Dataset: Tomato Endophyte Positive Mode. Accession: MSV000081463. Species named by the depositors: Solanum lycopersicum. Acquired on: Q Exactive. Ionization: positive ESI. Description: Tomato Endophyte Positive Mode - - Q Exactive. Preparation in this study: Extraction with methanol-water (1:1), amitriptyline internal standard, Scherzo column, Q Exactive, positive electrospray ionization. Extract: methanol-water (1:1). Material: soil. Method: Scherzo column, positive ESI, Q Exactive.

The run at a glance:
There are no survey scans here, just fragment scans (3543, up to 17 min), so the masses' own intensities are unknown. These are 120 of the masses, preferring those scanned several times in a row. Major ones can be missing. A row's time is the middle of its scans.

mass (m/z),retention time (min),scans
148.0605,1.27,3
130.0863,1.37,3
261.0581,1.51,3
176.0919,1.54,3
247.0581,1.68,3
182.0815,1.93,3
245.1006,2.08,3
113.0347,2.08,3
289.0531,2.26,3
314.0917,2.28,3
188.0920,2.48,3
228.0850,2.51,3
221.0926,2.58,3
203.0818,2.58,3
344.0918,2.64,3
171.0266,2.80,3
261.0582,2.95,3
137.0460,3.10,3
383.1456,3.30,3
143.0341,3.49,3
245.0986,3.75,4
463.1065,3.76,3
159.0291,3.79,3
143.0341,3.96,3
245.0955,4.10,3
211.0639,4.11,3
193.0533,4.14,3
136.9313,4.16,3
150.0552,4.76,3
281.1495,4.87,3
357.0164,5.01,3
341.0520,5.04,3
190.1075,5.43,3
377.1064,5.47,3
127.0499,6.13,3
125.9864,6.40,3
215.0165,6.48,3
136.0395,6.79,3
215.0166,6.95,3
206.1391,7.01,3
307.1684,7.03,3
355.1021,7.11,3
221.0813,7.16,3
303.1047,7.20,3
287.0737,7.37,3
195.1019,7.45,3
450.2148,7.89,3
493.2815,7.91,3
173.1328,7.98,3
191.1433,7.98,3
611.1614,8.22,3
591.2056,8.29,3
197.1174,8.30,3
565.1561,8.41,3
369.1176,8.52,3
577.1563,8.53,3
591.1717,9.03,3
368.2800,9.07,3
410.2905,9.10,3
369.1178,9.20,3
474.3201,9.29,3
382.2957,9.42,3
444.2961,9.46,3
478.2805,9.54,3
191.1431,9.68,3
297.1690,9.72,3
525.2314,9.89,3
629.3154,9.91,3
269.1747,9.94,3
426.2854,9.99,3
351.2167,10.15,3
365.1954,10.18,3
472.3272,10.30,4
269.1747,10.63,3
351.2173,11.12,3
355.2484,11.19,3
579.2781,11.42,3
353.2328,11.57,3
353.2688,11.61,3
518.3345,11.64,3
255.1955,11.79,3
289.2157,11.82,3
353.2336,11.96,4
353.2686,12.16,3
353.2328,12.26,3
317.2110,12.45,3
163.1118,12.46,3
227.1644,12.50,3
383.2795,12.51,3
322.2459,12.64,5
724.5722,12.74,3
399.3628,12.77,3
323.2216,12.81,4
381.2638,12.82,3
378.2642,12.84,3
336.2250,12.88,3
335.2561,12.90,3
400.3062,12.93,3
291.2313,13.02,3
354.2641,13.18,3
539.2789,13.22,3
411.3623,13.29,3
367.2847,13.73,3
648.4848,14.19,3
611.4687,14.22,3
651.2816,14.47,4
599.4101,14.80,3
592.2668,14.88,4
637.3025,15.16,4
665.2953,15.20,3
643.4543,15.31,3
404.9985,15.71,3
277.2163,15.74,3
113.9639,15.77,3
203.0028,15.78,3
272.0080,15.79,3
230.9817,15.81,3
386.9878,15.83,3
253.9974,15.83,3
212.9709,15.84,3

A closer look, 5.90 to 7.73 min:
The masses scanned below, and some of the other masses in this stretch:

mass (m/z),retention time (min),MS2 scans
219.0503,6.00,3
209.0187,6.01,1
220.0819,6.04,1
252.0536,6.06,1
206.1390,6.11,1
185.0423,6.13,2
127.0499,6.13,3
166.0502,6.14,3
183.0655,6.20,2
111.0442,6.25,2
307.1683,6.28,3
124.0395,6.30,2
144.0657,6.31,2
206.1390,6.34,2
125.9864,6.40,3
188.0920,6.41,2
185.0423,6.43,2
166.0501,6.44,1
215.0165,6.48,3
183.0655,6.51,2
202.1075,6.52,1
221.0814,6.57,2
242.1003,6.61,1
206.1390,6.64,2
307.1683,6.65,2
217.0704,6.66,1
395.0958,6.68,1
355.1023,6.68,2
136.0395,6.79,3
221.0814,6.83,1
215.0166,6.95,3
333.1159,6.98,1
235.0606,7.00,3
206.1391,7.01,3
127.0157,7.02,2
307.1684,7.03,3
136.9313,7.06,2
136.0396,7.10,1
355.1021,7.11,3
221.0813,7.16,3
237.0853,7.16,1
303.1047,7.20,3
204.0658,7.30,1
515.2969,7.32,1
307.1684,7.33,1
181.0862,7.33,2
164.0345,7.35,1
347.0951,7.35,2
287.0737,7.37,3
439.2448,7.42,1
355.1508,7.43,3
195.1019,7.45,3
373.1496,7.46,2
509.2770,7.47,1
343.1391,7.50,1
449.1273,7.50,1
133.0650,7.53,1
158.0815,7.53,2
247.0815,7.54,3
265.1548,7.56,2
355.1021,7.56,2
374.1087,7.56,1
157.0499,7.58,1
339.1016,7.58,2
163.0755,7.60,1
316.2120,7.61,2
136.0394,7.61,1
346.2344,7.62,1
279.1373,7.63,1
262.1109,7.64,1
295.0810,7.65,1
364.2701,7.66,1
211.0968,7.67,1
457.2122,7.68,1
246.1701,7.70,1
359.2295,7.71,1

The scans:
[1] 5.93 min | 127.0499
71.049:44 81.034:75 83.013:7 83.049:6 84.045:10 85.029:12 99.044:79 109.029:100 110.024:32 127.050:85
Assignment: Ion formula C5H7N2O2+; adduct and structure open.

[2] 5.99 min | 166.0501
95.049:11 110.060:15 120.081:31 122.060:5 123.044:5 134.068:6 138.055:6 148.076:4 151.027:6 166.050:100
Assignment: Ion C8H8NO3+, likely [M+H]+ of C8H7NO3; structure open.
Assigned peaks: 166.050 C8H8NO3+ (precursor); 151.027 C7H5NO3+•; 138.055 C7H8NO2+ (CO lost); 123.044 C7H7O2+ (HNCO lost); 122.060 C7H8NO+ (CO2 lost); 110.060 C6H8NO+ (C2O2 lost); 95.049 C6H7O+ (C2HNO2 lost)
Chance of each structure for C8H7NO3 [M+H]+: Coixol, COc1ccc2nc(O)oc2c1: 0.44; 5-methoxy-3H-1,3-benzoxazol-2-one, COc1ccc2oc(=O)[nH]c2c1: 0.11; other: 0.45

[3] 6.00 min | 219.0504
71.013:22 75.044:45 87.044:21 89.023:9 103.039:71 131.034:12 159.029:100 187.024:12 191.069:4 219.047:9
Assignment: Ion C8H11O7+, likely [M+H]+ of C8H10O7; structure open.
Assigned peaks: 187.024 C7H7O6+ (CH4O lost); 159.029 C6H7O5+ (C2H4O2 lost); 131.034 C5H7O4+ (C3H4O3 lost); 103.039 C4H7O3+ (C4H4O4 lost); 89.023 C3H5O3+ (C5H6O4 lost); 87.044 C4H7O2+ (C4H4O5 lost); 75.044 C3H7O2+ (C5H4O5 lost); 71.013 C3H3O2+ (C5H8O5 lost)

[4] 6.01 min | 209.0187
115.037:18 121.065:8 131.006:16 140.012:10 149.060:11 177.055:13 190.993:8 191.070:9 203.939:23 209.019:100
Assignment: Ion formula C4H11NaO6P+; adduct and structure open. This scan alone may not settle the call.

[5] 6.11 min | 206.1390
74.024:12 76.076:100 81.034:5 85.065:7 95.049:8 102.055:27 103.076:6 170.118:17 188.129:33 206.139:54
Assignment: Putatively Dexpanthenol (C9H19NO4, [M+H]+): CC(C)(CO)C(O)C(=O)NCCCO.
Assigned peaks: 206.139 C9H20NO4+ (precursor); 188.129 C9H18NO3+ (H2O lost); 170.118 C9H16NO2+ (2 H2O lost); 103.076 C5H11O2+ (C4H9NO2 lost); 102.055 C4H8NO2+ (C5H12O2 lost); 95.049 C6H7O+; 85.065 C5H9O+ (C4H11NO3 lost); 76.076 C3H10NO+ (C6H10O3 lost); 74.024 C2H4NO2+ (C7H16O2 lost)

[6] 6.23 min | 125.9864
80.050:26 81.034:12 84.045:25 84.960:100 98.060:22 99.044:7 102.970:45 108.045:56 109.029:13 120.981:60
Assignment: Reads as calcium adduct ion (CaC3H4NO2+).

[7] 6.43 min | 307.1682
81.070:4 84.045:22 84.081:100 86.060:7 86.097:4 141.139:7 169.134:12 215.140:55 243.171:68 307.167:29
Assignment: Best formula C13H26N2O4S as [M+H]+; not identified further.
Assigned peaks: 307.167 C13H27N2O4S+ (precursor); 243.171 C12H23N2O3+ (CH4OS lost); 215.140 C10H19N2O3+ (C3H8OS lost); 169.134 C9H17N2O+ (C4H10O3S lost); 141.139 C8H17N2+ (C5H10O4S lost); 86.097 C5H12N+; 86.060 C4H8NO+; 84.081 C5H10N+; 84.045 C4H6NO+; 81.070 C6H9+

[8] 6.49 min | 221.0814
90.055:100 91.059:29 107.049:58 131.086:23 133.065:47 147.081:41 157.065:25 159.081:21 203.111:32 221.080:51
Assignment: Ion C12H13O4+, likely [M+H]+ of C12H12O4; structure open.
Assigned peaks: 221.080 C12H13O4+ (precursor); 159.081 C11H11O+ (CH2O3 lost); 157.065 C11H9O+ (CH2O2 + H2O lost); 147.081 C10H11O+ (C2H2O3 lost); 133.065 C9H9O+ (C3H4O3 lost); 131.086 C10H11+ (C2H2O4 lost); 107.049 C7H7O+ (C5H6O3 lost)
Chance of each structure for C12H12O4 [M+H]+: O=C1OCC2C1COC2c1ccc(O)cc1: 0.16; other: 0.84

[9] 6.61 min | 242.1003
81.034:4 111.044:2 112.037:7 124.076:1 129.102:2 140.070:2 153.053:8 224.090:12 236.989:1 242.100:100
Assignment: pantothenic acid, CC(C)(CO)C(O)C(=O)NCCC(=O)O; C9H17NO5, [M+Na]+. No standard was run.
Assigned peaks: 242.100 C9H17NNaO5+ (precursor); 224.090 C9H15NNaO4+ (H2O lost); 153.053 C6H10NaO3+ (C3H7NO2 lost); 140.070 C7H10NO2+; 124.076 C7H10NO+; 112.037 C3H7NNaO2+ (C6H10O3 lost); 111.044 C6H7O2+; 81.034 C5H5O+
Chance of each structure for C9H17NO5 [M+Na]+: pantothenic acid, CC(C)(CO)C(O)C(=O)NCCC(=O)O: 0.91; other: 0.09

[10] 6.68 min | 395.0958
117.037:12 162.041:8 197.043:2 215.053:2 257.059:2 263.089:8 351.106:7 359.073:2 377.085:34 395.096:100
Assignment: Losses from the precursor: H2O to 377.085, CO2 to 351.106.

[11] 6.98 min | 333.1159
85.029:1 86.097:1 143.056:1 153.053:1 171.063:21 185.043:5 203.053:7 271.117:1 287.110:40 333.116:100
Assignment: Ion C12H22NaO9+, likely [M+Na]+ of C12H22O9; structure open.
Assigned peaks: 333.116 C12H22NaO9+ (precursor); 287.110 C11H20NaO7+ (CH2O2 lost); 203.053 C6H12NaO6+ (C6H10O3 lost); 185.043 C6H10NaO5+ (C6H12O4 lost); 171.063 C6H12NaO4+ (C6H10O5 lost)

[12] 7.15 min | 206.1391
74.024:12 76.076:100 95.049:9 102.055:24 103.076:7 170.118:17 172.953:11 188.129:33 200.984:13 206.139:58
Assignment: [M+H]+ of C9H19NO4. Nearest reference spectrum Dexpanthenol, CC(C)(CO)C(O)C(=O)NCCCO; the fit is partial, so an isomer is as likely.
Assigned peaks: 206.139 C9H20NO4+ (precursor); 188.129 C9H18NO3+ (H2O lost); 170.118 C9H16NO2+ (2 H2O lost); 103.076 C5H11O2+ (C4H9NO2 lost); 102.055 C4H8NO2+ (C5H12O2 lost); 95.049 C6H7O+; 76.076 C3H10NO+ (C6H10O3 lost); 74.024 C2H4NO2+ (C7H16O2 lost)

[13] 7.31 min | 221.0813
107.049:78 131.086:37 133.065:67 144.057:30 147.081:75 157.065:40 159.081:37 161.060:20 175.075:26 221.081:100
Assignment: Ion formula C12H13O4+; adduct and structure open.
Assigned peaks: 221.081 C12H13O4+ (precursor); 175.075 C11H11O2+ (CH2O2 lost); 161.060 C10H9O2+ (C2H4O2 lost); 159.081 C11H11O+ (CH2O3 lost); 157.065 C11H9O+ (CH2O2 + H2O lost); 147.081 C10H11O+ (C2H2O3 lost); 144.057 C10H8O+•; 133.065 C9H9O+ (C3H4O3 lost); 131.086 C10H11+ (C2H2O4 lost); 107.049 C7H7O+ (C5H6O3 lost)

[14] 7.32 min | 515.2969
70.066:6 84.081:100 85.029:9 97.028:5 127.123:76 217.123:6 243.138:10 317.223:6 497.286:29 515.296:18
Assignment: Tentative composition C25H43N2O9+.
Assigned peaks: 515.296 C25H43N2O9+ (precursor); 497.286 C25H41N2O8+ (H2O lost); 317.223 C19H29N2O2+ (C6H14O7 lost); 243.138 C16H19O2+; 217.123 C14H17O2+; 127.123 C7H15N2+; 97.028 C5H5O2+; 85.029 C4H5O2+; 84.081 C5H10N+; 70.066 C4H8N+

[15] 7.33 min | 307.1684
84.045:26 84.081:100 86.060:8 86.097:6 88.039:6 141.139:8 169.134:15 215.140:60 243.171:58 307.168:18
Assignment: Tentative formulas, best first: C13H27N2O4S+ 0.84. If right, neutral C13H26N2O4S, [M+H]+. Assuming C13H27N2O4S+: peaks explained: 243.171 C12H23N2O3+, 215.140 C10H19N2O3+, 169.134 C9H17N2O+, 141.139 C8H17N2+, 88.039 C3H6NO2+, 86.097 C5H12N+, 86.060 C4H8NO+, 84.081 C5H10N+, 84.045 C4H6NO+.

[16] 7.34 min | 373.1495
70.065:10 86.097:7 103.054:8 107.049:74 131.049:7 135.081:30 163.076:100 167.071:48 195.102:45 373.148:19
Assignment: Small ions: 135.081 C9H11O+, 107.049 C7H7O+, 103.054 C8H7+, 86.097 C5H12N+, 70.065 C4H8N+.

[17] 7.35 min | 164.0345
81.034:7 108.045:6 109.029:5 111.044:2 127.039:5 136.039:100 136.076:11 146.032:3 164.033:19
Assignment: Ion formula C8H6NO3+; adduct and structure open.
Assigned peaks: 164.033 C8H6NO3+ (precursor); 136.039 C7H6NO2+ (CO lost); 109.029 C6H5O2+ (C2HNO lost); 108.045 C6H6NO+ (C2O2 lost); 81.034 C5H5O+ (C3HNO2 lost)
Chance of each structure for C8H5NO3 [M+H]+: 6-hydroxy-1,3-benzoxazole-2-carbaldehyde, O=Cc1nc2ccc(O)cc2o1: 0.12; 5-hydroxy-1,3-benzoxazole-2-carbaldehyde, O=Cc1nc2cc(O)ccc2o1: 0.12; other: 0.76

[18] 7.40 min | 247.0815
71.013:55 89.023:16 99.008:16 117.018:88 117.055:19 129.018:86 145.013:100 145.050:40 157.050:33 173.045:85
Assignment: Small ions: 117.055 C5H9O3+, 99.008 C4H3O3+, 89.023 C3H5O3+, 71.013 C3H3O2+.

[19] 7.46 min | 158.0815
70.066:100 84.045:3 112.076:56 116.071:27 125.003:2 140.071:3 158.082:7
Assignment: [M+H]+ of C7H11NO3, probably N-acetylproline, CC(=O)N1CCCC1C(=O)O. Likely class: Carboxylic acids and derivatives.
Assigned peaks: 158.082 C7H12NO3+ (precursor); 116.071 C5H10NO2+ (C2H2O lost); 112.076 C6H10NO+ (CH2O2 lost); 70.066 C4H8N+ pyrrolinium (proline/pyrrolidine immonium)
Chance of each structure for C7H11NO3 [M+H]+: N-acetylproline, CC(=O)N1CCCC1C(=O)O: 0.82; other: 0.18

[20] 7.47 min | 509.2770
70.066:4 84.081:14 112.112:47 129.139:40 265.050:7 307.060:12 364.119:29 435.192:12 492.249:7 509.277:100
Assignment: Ion C28H37N4O5+, likely [M+H]+ of C28H36N4O5; structure open.
Assigned peaks: 509.277 C28H37N4O5+ (precursor); 492.249 C28H34N3O5+ (NH3 lost); 435.192 C25H27N2O5+ (C3H10N2 lost); 364.119 C21H18NO5+ (C7H19N3 lost); 307.060 C18H11O5+; 265.050 C16H9O4+; 129.139 C7H17N2+; 112.112 C7H14N+; 84.081 C5H10N+; 70.066 C4H8N+

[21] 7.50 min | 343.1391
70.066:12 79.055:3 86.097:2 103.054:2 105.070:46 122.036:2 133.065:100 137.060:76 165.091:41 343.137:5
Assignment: Tentative formulas, best first: C17H19N4O4+ 0.08. Small ions: 105.070 C8H9+, 70.066 C4H8N+.

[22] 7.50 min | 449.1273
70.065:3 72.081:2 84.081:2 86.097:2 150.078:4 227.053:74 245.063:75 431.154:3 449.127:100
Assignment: Ion C16H26NaO13+, likely [M+Na]+ of C16H26O13; structure open.
Assigned peaks: 449.127 C16H26NaO13+ (precursor); 245.063 C8H14NaO7+; 227.053 C8H12NaO6+
Chance of each structure for C16H26O13 [M+Na]+: CC(=O)OCC1OC(OC2(CO)OC(CO)C(O)C2OC(C)=O)C(O)C(O)C1O: 0.15; CC(=O)OCC1OC(OC2(CO)OC(CO)C(OC(C)=O)C2O)C(O)C(O)C1O: 0.10; 6',6''-diacetyl-beta-sophorose, CC(=O)OCC1OC(OC2C(O)OC(COC(C)=O)C(O)C2O)C(O)C(O)C1O: 0.04; CC(=O)OCC1OC(CO)(OC2OC(CO)C(O)C(OC(C)=O)C2O)C(O)C1O: 0.04; other: 0.67

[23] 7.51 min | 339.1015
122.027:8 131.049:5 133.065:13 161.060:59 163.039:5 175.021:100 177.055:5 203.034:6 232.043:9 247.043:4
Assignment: Tentative formulas, best first: C15H19N2O5S+ 0.51. If right, neutral C15H18N2O5S, [M+H]+. Assuming C15H19N2O5S+: assigned ions: 247.043 C13H11O3S+, 232.043 C12H10NO2S+, 203.034 C11H7O4+, 177.055 C10H9O3+, 175.021 C10H7OS+, 163.039 C9H7O3+, 161.060 C10H9O2+, 133.065 C9H9O+, 131.049 C9H7O+, 122.027 C3H8NO2S+.

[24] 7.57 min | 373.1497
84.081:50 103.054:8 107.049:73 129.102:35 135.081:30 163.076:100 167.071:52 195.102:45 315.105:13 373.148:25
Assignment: Small ions: 135.081 C9H11O+, 129.102 C6H13N2O+, 107.049 C7H7O+, 103.054 C8H7+, 84.081 C5H10N+. Often a marker: 84.081 (lysine or pipecolate immonium); isomers are possible.

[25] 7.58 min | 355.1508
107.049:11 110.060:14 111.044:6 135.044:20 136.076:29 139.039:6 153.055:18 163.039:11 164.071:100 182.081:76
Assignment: Tentative composition C16H23N2O7+. Another ion of the same compound would help confirm this.
Assigned peaks: 182.081 C9H12NO3+ (C7H11NO4 lost); 164.071 C9H10NO2+ (C7H13NO5 lost); 163.039 C9H7O3+ (C7H16N2O4 lost); 153.055 C8H9O3+; 139.039 C7H7O3+; 136.076 C8H10NO+; 135.044 C8H7O2+; 111.044 C6H7O2+; 110.060 C6H8NO+; 107.049 C7H7O+

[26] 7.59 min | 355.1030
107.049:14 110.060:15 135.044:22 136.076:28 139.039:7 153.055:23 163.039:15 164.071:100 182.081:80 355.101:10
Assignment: Ion formula C16H19O9+; adduct and structure open. This scan alone may not settle the call. Much of the strong signal is not assigned to this ion.

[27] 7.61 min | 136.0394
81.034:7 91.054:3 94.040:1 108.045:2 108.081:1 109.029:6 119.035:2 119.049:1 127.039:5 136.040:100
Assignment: Ion C7H6NO2+, likely [M+H]+ of C7H5NO2; structure open.

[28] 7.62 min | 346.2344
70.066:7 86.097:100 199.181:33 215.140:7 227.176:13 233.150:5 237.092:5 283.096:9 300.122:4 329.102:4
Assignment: Ion C16H32N3O5+, likely [M+H]+ of C16H31N3O5; structure open.
Assigned peaks: 233.150 C10H21N2O4+ (C6H11NO lost); 227.176 C12H23N2O2+ (C4H9NO3 lost); 215.140 C10H19N2O3+ (C6H13NO2 lost); 199.181 C11H23N2O+ (C5H9NO4 lost); 86.097 C5H12N+; 70.066 C4H8N+

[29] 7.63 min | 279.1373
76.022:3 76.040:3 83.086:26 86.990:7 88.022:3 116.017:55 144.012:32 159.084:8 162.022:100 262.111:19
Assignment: Ion formula C11H23N2O4S+; adduct and structure open. Likely class: Carboxylic acids and derivatives.
Assigned peaks: 262.111 C11H20NO4S+ (NH3 lost); 162.022 C5H8NO3S+ (C6H15NO lost); 159.084 C8H15OS+ (C3H8N2O3 lost); 144.012 C5H6NO2S+; 116.017 C4H6NOS+ (C7H17NO3 lost); 86.990 C3H3OS+ (C8H20N2O3 lost); 83.086 C6H11+ (C5H12N2O4S lost)

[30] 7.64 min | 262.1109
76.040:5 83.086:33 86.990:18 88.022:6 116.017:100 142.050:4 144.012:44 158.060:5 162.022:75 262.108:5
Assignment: Ion formula C11H20NO4S+; adduct and structure open. Likely class: Carboxylic acids and derivatives.
Assigned peaks: 262.108 C11H20NO4S+ (precursor); 162.022 C5H8NO3S+ (C6H12O lost); 158.060 C10H8NO+; 144.012 C5H6NO2S+ (C6H14O2 lost); 142.050 C6H8NO3+ (C5H12OS lost); 116.017 C4H6NOS+ (C7H14O3 lost); 88.022 C3H6NS+ (C8H14O4 lost); 86.990 C3H3OS+ (C8H17NO3 lost); 83.086 C6H11+ (C5H9NO4S lost); 76.040 C2H6NO2+ (C9H14O2S lost)

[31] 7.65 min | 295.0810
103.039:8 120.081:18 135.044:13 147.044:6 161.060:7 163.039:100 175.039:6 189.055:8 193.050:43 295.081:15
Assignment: Level 4: C14H15O7+.
Assigned peaks: 295.081 C14H15O7+ (precursor); 193.050 C10H9O4+ (C4H6O3 lost); 189.055 C11H9O3+ (C3H6O4 lost); 175.039 C10H7O3+ (C4H8O4 lost); 163.039 C9H7O3+ (C5H8O4 lost); 161.060 C10H9O2+ (C4H6O5 lost); 147.044 C9H7O2+ (C5H8O5 lost); 135.044 C8H7O2+ (C6H8O5 lost); 103.039 C4H7O3+ (C10H8O4 lost)

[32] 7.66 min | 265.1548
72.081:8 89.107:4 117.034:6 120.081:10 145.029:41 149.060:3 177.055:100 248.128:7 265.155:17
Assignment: Level 2: Feruloylputrescine | C14H20N2O3 | [M+H]+ | COc1cc(C=CC(=O)NCCCCN)ccc1O. Belongs to Phenylpropanoids and polyketides / Cinnamic acids and derivatives.
Assigned peaks: 265.155 C14H21N2O3+ (precursor); 248.128 C14H18NO3+ (NH3 lost); 177.055 C10H9O3+ feruloyl acylium; 145.029 C9H5O2+; 117.034 C8H5O+ (C6H16N2O2 lost); 89.107 C4H13N2+ (C10H8O3 lost); 72.081 C4H10N+ (C10H11NO3 lost)

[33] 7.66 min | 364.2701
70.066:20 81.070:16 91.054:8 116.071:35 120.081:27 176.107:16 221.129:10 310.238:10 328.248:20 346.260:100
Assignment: Ion C18H38NO6+, likely [M+H]+ of C18H37NO6; structure open.
Assigned peaks: 346.260 C18H36NO5+ (H2O lost); 328.248 C18H34NO4+ (2 H2O lost); 310.238 C18H32NO3+ (3 H2O lost); 176.107 C11H14NO+; 120.081 C8H10N+; 116.071 C5H10NO2+; 91.054 C7H7+; 81.070 C6H9+; 70.066 C4H8N+

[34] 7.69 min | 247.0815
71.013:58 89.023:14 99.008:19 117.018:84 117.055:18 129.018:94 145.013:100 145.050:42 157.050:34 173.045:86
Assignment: Ion C10H15O7+, likely [M+H]+ of C10H14O7; structure open.
Assigned peaks: 173.045 C7H9O5+ (C3H6O2 lost); 157.050 C7H9O4+ (C3H6O3 lost); 145.050 C6H9O4+ (C4H6O3 lost); 145.013 C5H5O5+ (C5H10O2 lost); 129.018 C5H5O4+ (C5H10O3 lost); 117.055 C5H9O3+ (C5H6O4 lost); 117.018 C4H5O4+ (C6H10O3 lost); 99.008 C4H3O3+ (C6H12O4 lost); 89.023 C3H5O3+ (C7H10O4 lost); 71.013 C3H3O2+ (C7H12O5 lost)

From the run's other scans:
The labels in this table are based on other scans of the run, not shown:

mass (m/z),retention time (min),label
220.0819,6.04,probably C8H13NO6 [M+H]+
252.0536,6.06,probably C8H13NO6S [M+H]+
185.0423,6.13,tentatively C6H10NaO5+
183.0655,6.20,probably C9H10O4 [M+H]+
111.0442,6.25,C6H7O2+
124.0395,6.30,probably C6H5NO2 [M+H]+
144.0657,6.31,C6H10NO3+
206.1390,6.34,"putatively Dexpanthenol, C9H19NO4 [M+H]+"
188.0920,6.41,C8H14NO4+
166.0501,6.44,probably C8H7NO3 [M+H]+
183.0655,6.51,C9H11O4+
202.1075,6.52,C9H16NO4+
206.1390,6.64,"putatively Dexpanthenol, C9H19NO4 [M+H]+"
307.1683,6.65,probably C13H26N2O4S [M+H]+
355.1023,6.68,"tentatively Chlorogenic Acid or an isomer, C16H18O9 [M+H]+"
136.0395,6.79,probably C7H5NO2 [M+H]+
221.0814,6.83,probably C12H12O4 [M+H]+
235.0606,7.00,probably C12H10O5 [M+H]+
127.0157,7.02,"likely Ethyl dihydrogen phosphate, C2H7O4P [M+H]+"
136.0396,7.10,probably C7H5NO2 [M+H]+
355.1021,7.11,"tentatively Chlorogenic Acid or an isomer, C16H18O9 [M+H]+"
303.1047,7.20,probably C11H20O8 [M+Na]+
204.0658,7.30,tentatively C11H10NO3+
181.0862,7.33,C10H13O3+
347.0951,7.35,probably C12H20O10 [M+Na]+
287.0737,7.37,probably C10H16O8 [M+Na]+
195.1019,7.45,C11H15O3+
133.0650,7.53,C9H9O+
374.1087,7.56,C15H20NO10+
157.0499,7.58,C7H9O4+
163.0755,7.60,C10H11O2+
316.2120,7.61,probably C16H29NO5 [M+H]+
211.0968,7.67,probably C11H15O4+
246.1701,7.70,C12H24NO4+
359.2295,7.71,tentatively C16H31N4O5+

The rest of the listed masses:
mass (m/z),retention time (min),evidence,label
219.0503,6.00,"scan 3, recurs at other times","probably C8H10O7 [M+H]+ (perhaps background, or a peak's tail)"
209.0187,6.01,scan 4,probably C4H11NaO6P+
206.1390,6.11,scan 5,"putatively Dexpanthenol, C9H19NO4 [M+H]+"
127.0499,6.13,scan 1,probably C5H7N2O2+
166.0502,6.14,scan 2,probably C8H7NO3 [M+H]+
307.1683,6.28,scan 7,probably C13H26N2O4S [M+H]+
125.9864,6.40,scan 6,probably a calcium adduct ion
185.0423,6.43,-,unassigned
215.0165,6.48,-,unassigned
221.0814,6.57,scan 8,probably C12H12O4 [M+H]+
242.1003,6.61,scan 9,"pantothenic acid, C9H17NO5 [M+Na]+"
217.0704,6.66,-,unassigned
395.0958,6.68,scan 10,unassigned
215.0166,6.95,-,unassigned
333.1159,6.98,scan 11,probably C12H22O9 [M+Na]+
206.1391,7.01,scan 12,"tentatively Dexpanthenol or an isomer, C9H19NO4 [M+H]+"
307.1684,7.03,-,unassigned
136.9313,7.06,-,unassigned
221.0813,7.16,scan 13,C12H13O4+
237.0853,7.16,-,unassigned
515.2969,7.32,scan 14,tentatively C25H43N2O9+
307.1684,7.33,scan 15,unassigned
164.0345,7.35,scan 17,C8H6NO3+
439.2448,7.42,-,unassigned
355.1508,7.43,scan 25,tentatively C16H23N2O7+
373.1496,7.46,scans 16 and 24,unassigned
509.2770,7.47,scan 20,probably C28H36N4O5 [M+H]+
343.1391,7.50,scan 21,unassigned
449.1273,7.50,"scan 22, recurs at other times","probably C16H26O13 [M+Na]+ (perhaps background, or a peak's tail)"
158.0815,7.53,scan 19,"likely N-acetylproline, C7H11NO3 [M+H]+"
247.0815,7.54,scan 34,probably C10H14O7 [M+H]+
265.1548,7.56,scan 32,"putatively Feruloylputrescine, C14H20N2O3 [M+H]+"
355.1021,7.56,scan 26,probably C16H19O9+ (the spectrum may be mixed)
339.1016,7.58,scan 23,unassigned
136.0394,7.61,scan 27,probably C7H5NO2 [M+H]+
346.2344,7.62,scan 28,probably C16H31N3O5 [M+H]+
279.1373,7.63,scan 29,C11H23N2O4S+
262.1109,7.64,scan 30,C11H20NO4S+
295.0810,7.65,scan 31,C14H15O7+
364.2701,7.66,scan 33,probably C18H37NO6 [M+H]+
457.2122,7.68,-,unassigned